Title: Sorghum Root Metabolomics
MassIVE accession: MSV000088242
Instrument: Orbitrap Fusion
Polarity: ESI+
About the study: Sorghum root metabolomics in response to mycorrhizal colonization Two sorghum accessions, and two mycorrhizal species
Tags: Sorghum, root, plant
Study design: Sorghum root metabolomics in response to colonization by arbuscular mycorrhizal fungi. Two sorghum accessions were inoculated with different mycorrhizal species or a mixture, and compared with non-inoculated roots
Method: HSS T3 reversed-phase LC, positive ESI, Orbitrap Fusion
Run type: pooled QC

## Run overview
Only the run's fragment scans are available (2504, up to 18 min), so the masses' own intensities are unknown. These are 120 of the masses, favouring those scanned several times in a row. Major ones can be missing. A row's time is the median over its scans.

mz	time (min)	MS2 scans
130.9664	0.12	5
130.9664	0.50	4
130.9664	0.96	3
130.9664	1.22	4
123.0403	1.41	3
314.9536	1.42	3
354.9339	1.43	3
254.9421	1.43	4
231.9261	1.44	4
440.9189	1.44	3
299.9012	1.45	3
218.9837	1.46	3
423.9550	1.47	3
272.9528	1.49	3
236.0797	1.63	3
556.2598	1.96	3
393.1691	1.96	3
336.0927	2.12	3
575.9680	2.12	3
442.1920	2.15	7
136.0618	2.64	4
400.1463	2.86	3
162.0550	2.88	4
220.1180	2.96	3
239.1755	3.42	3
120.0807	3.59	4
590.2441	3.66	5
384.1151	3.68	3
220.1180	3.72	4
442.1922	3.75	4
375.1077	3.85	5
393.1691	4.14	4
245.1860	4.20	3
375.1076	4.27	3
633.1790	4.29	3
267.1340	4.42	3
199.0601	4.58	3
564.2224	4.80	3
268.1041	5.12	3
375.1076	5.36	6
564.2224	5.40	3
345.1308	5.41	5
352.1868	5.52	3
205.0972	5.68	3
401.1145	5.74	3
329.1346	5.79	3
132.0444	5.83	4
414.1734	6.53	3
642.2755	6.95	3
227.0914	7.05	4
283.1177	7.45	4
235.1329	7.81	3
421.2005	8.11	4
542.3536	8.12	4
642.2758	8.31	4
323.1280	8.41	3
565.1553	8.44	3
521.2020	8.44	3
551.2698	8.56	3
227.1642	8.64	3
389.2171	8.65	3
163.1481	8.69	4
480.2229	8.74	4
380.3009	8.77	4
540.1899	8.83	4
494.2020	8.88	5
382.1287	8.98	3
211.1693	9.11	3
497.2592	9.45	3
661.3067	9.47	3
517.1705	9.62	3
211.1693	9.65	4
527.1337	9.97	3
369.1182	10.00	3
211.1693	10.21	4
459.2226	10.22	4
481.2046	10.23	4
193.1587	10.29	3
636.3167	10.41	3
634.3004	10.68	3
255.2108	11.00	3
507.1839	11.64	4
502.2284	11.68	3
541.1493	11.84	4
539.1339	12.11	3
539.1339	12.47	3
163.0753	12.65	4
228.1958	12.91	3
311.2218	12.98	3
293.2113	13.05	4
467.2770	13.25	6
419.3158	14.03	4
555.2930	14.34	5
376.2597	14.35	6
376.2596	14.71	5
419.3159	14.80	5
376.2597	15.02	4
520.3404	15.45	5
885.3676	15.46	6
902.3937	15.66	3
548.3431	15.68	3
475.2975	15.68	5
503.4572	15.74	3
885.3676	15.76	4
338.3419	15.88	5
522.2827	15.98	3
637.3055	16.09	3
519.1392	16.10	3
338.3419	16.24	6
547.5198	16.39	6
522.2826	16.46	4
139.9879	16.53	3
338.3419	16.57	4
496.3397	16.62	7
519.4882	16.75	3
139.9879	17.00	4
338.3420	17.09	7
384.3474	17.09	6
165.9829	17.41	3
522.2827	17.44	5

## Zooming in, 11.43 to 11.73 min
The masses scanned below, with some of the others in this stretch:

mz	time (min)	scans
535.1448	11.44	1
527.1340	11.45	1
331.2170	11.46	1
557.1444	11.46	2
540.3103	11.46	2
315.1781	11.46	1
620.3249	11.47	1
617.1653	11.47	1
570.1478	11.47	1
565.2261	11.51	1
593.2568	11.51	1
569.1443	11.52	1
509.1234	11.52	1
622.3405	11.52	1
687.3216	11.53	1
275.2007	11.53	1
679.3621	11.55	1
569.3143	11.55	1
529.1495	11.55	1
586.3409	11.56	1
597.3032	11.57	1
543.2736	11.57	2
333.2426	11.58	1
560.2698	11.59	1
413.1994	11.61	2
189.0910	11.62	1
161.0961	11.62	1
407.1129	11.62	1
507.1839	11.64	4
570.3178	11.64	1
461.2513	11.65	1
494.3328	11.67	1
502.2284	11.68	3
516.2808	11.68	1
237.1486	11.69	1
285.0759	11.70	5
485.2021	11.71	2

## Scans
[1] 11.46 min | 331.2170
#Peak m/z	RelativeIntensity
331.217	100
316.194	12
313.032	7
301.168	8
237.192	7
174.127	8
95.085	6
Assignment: Ion formula C23H27N2+; adduct and structure open.

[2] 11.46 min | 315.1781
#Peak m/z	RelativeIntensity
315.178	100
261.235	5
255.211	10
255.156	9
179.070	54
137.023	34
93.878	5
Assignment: Ion formula probably C14H28NaO6+. This ion alone may not settle the call.

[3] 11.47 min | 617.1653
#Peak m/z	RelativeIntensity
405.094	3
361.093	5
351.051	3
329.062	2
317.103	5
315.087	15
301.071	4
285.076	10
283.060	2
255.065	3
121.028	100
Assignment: Ion formula probably C33H29O12+. (p = 0.66).
Possible structures for C33H28O12 [M+H]+ (probability): O=C(OCCC(OC(=O)c1ccc(O)cc1)C(COC(=O)c1ccc(O)cc1)OC(=O)c1ccc(O)cc1)c1ccc(O)cc1 0.08 | O=C(OCC(COC(=O)c1cccc(O)c1)(COC(=O)c1cccc(O)c1)COC(=O)c1cccc(O)c1)c1cccc(O)c1 0.05 | O=C(OCC(COC(=O)c1ccccc1O)(COC(=O)c1ccccc1O)COC(=O)c1ccccc1O)c1ccccc1O 0.04 | O=C(OCC(COC(=O)c1ccc(O)cc1)(COC(=O)c1ccc(O)cc1)COC(=O)c1ccc(O)cc1)c1ccc(O)cc1 0.04 | something else 0.79
Assigned peaks: 121.028 = C7H5O2+ | 285.076 = C16H13O5+

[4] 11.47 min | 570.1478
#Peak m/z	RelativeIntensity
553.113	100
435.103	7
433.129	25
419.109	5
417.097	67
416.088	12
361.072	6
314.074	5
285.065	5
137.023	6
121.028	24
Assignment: Ion formula probably C32H25O10+. The selected precursor is its M+1 isotope peak.

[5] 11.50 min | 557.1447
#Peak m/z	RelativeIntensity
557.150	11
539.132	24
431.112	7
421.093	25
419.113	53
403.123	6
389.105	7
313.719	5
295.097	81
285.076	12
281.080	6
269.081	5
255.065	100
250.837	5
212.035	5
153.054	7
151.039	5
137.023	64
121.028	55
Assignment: C31H25O10+; most likely C31H24O10 as [M+H]+. No structure assigned. (p = 0.75).
Assigned peaks: 121.028 = C7H5O2+ | 137.023 = C7H5O3+ | 151.039 = C8H7O3+ | 153.054 = C8H9O3+ | 255.065 = C15H11O4+ | 281.080 = C17H13O4+ | 295.097 = C18H15O4+ | 431.112 = C25H19O7+ | 539.132 = C31H23O9+ loss of H2O

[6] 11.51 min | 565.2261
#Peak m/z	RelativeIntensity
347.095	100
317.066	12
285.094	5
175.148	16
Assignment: C26H38NaO12+; most likely C26H38O12 as [M+Na]+. No structure assigned.

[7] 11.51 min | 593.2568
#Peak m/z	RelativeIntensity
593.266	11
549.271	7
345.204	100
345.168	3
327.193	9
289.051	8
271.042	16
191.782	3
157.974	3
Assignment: C28H42NaO12+; most likely C28H42O12 as [M+Na]+. No structure assigned.

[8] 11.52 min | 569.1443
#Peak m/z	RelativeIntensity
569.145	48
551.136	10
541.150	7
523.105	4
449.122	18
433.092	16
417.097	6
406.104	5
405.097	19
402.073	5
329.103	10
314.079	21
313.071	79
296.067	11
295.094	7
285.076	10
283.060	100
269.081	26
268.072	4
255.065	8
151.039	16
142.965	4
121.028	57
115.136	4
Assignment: Ion formula probably C32H25O10+. (p = 0.83).
Assigned peaks: 121.028 = C7H5O2+ | 151.039 = C8H7O3+ | 255.065 = C15H11O4+ | 269.081 = C16H13O4+ | 283.060 = C16H11O5+ | 296.067 = C17H12O5+• | 313.071 = C17H13O6+ | 449.122 = C25H21O8+ | 569.145 = C32H25O10+ (precursor)

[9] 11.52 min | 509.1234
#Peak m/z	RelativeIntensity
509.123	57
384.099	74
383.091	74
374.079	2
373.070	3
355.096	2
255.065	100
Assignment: Ion formula probably C30H21O8+. This ion alone may not settle the call.

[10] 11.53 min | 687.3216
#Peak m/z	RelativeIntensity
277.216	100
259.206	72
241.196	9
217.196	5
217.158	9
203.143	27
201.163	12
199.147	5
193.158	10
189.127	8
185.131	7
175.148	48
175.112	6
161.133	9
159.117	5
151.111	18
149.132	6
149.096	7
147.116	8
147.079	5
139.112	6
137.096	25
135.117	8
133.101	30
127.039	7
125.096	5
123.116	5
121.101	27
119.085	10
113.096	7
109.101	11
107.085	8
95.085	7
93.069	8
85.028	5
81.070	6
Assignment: By mass alone: 159.117 C12H15+, 151.111 C10H15O+, 149.132 C11H17+, 149.096 C10H13O+, 147.116 C11H15+, 137.096 C9H13O+, 135.117 C10H15+, 133.101 C10H13+, 127.039 C6H7O3+, 123.116 C9H15+, 121.101 C9H13+, 119.085 C9H11+, 113.096 C7H13O+, 109.101 C8H13+, 107.085 C8H11+, 95.085 C7H11+, 93.069 C7H9+, 81.070 C6H9+.

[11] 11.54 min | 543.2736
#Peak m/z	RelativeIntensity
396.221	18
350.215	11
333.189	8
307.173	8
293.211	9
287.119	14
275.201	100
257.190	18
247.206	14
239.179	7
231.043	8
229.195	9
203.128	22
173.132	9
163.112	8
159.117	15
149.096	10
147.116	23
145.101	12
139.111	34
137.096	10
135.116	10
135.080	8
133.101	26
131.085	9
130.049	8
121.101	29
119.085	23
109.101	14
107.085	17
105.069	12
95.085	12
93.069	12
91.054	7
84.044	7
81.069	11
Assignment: By mass alone: 173.132 C13H17+, 163.112 C11H15O+, 159.117 C12H15+, 149.096 C10H13O+, 147.116 C11H15+, 145.101 C11H13+, 139.111 C9H15O+, 137.096 C9H13O+, 135.116 C10H15+, 135.080 C9H11O+, 133.101 C10H13+, 131.085 C10H11+, 130.049 C5H8NO3+, 121.101 C9H13+, 119.085 C9H11+, 109.101 C8H13+, 107.085 C8H11+, 105.069 C8H9+, 95.085 C7H11+, 93.069 C7H9+, 91.054 C7H7+, 84.044 C4H6NO+, 81.069 C6H9+.

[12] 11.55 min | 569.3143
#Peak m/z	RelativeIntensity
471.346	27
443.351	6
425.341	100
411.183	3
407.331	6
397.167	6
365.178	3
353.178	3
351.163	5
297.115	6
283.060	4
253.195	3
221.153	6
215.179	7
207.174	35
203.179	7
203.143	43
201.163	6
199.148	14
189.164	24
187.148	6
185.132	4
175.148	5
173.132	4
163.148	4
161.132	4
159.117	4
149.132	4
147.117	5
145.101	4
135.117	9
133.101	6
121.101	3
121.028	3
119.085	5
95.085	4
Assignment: C30H49O8S+; most likely C30H48O8S as [M+H]+. No structure assigned. (p = 0.88).
Assigned peaks: 119.085 = C9H11+ | 133.101 = C10H13+ | 135.117 = C10H15+ | 147.117 = C11H15+ | 175.148 = C13H19+ | 185.132 = C14H17+ | 187.148 = C14H19+ | 189.164 = C14H21+ | 199.148 = C15H19+ | 201.163 = C15H21+ | 203.143 = C14H19O+ | 203.179 = C15H23+ | 207.174 = C14H23O+ | 215.179 = C16H23+ | 221.153 = C14H21O2+ | 297.115 = C15H21O4S+ | 397.167 = C20H29O6S+ | 407.331 = C29H43O+ | 425.341 = C29H45O2+ | 443.351 = C29H47O3+ | 471.346 = C30H47O4+ loss of H2O4S

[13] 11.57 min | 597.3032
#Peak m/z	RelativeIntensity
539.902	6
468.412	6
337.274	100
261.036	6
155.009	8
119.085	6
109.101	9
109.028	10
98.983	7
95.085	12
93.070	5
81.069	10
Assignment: Tentatively the lipid LPI 18:2 (C27H49O12P, [M+H]+). (p = 0.54).
Assigned peaks: 81.069 = C6H9+ | 93.070 = C7H9+ | 95.085 = C7H11+ | 98.983 = H4O4P+ | 109.028 = C6H5O2+ | 109.101 = C8H13+ | 119.085 = C9H11+ | 155.009 = C3H8O5P+ | 261.036 = C6H14O9P+ | 337.274 = C21H37O3+

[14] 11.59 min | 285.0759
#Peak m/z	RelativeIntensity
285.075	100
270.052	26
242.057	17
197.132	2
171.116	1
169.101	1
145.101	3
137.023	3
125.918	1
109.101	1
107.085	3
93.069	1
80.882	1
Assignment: Tentatively Acacetin, COc1ccc(-c2cc(=O)c3c(O)cc(O)cc3o2)cc1 or a related isomer (C16H12O5, [M+H]+). (p = 0.51).
Possible structures for C16H12O5 [M+H]+ (probability): Acacetin, COc1ccc(-c2cc(=O)c3c(O)cc(O)cc3o2)cc1 0.20 | Genkwanin, COc1cc(O)c2c(=O)cc(-c3ccc(O)cc3)oc2c1 0.08 | something else 0.72
Assigned peaks: 137.023 = C7H5O3+ | 169.101 = C13H13+ | 242.057 = C14H10O4+• | 270.052 = C15H10O5+• | 285.075 = C16H13O5+ (precursor)

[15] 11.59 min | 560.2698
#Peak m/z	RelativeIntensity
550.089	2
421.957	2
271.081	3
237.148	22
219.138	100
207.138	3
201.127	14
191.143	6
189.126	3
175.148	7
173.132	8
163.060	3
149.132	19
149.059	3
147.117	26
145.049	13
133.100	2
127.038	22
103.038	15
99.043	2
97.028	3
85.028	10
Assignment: C26H42NO12+; most likely C26H38O12 as [M+NH4]+. No structure assigned. (p = 0.87).
Assigned peaks: 85.028 = C4H5O2+ | 103.038 = C4H7O3+ | 127.038 = C6H7O3+ | 145.049 = C6H9O4+ | 147.117 = C11H15+ | 149.132 = C11H17+ | 173.132 = C13H17+ | 175.148 = C13H19+ | 191.143 = C13H19O+ | 201.127 = C14H17O+ | 219.138 = C14H19O2+ | 237.148 = C14H21O3+

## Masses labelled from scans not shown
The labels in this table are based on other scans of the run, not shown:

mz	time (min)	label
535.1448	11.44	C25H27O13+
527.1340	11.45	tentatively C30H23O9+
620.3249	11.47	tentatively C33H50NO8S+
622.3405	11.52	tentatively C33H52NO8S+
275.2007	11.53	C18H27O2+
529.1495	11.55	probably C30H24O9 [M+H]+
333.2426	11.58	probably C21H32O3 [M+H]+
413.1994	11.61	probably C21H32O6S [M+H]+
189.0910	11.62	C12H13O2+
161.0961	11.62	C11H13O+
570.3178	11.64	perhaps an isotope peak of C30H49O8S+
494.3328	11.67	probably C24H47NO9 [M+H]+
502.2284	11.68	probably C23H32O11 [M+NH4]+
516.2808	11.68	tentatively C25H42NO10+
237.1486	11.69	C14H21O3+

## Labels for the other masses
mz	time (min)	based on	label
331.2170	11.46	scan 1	probably C23H27N2+
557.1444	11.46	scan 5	probably C31H24O10 [M+H]+
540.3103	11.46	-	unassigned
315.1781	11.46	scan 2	tentatively C14H28NaO6+
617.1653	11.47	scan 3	tentatively C33H29O12+
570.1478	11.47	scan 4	perhaps an isotope peak of C32H25O10+
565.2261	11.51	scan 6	probably C26H38O12 [M+Na]+
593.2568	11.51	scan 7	probably C28H42O12 [M+Na]+
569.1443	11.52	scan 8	tentatively C32H25O10+
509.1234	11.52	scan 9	tentatively C30H21O8+
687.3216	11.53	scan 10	unassigned
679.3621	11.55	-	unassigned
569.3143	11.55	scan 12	probably C30H48O8S [M+H]+
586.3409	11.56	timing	probably [M+NH4]+ of the molecule that gives 569.3143 (C30H48O8S)
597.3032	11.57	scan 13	tentatively LPI 18:2, C27H49O12P [M+H]+
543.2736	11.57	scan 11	unassigned
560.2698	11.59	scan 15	probably C26H38O12 [M+NH4]+
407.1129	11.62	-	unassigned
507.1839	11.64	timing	probably [M+Na]+ of the molecule that gives 502.2284 (C23H32O11)
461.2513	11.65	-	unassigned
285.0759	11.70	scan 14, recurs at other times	tentatively Acacetin or an isomer, C16H12O5 [M+H]+ (perhaps background, or a peak's tail)
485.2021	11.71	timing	probably [M+H]+ of the molecule that gives 502.2284 (C23H32O11)

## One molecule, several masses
- At 11.55 min, 2 masses probably come from one molecule, C30H48O8S: 569.3143 [M+H]+ and 586.3409 [M+NH4]+.
- At 11.68 min, 3 masses probably come from one molecule, C23H32O11: 502.2284 [M+NH4]+, 485.2021 [M+H]+ and 507.1839 [M+Na]+.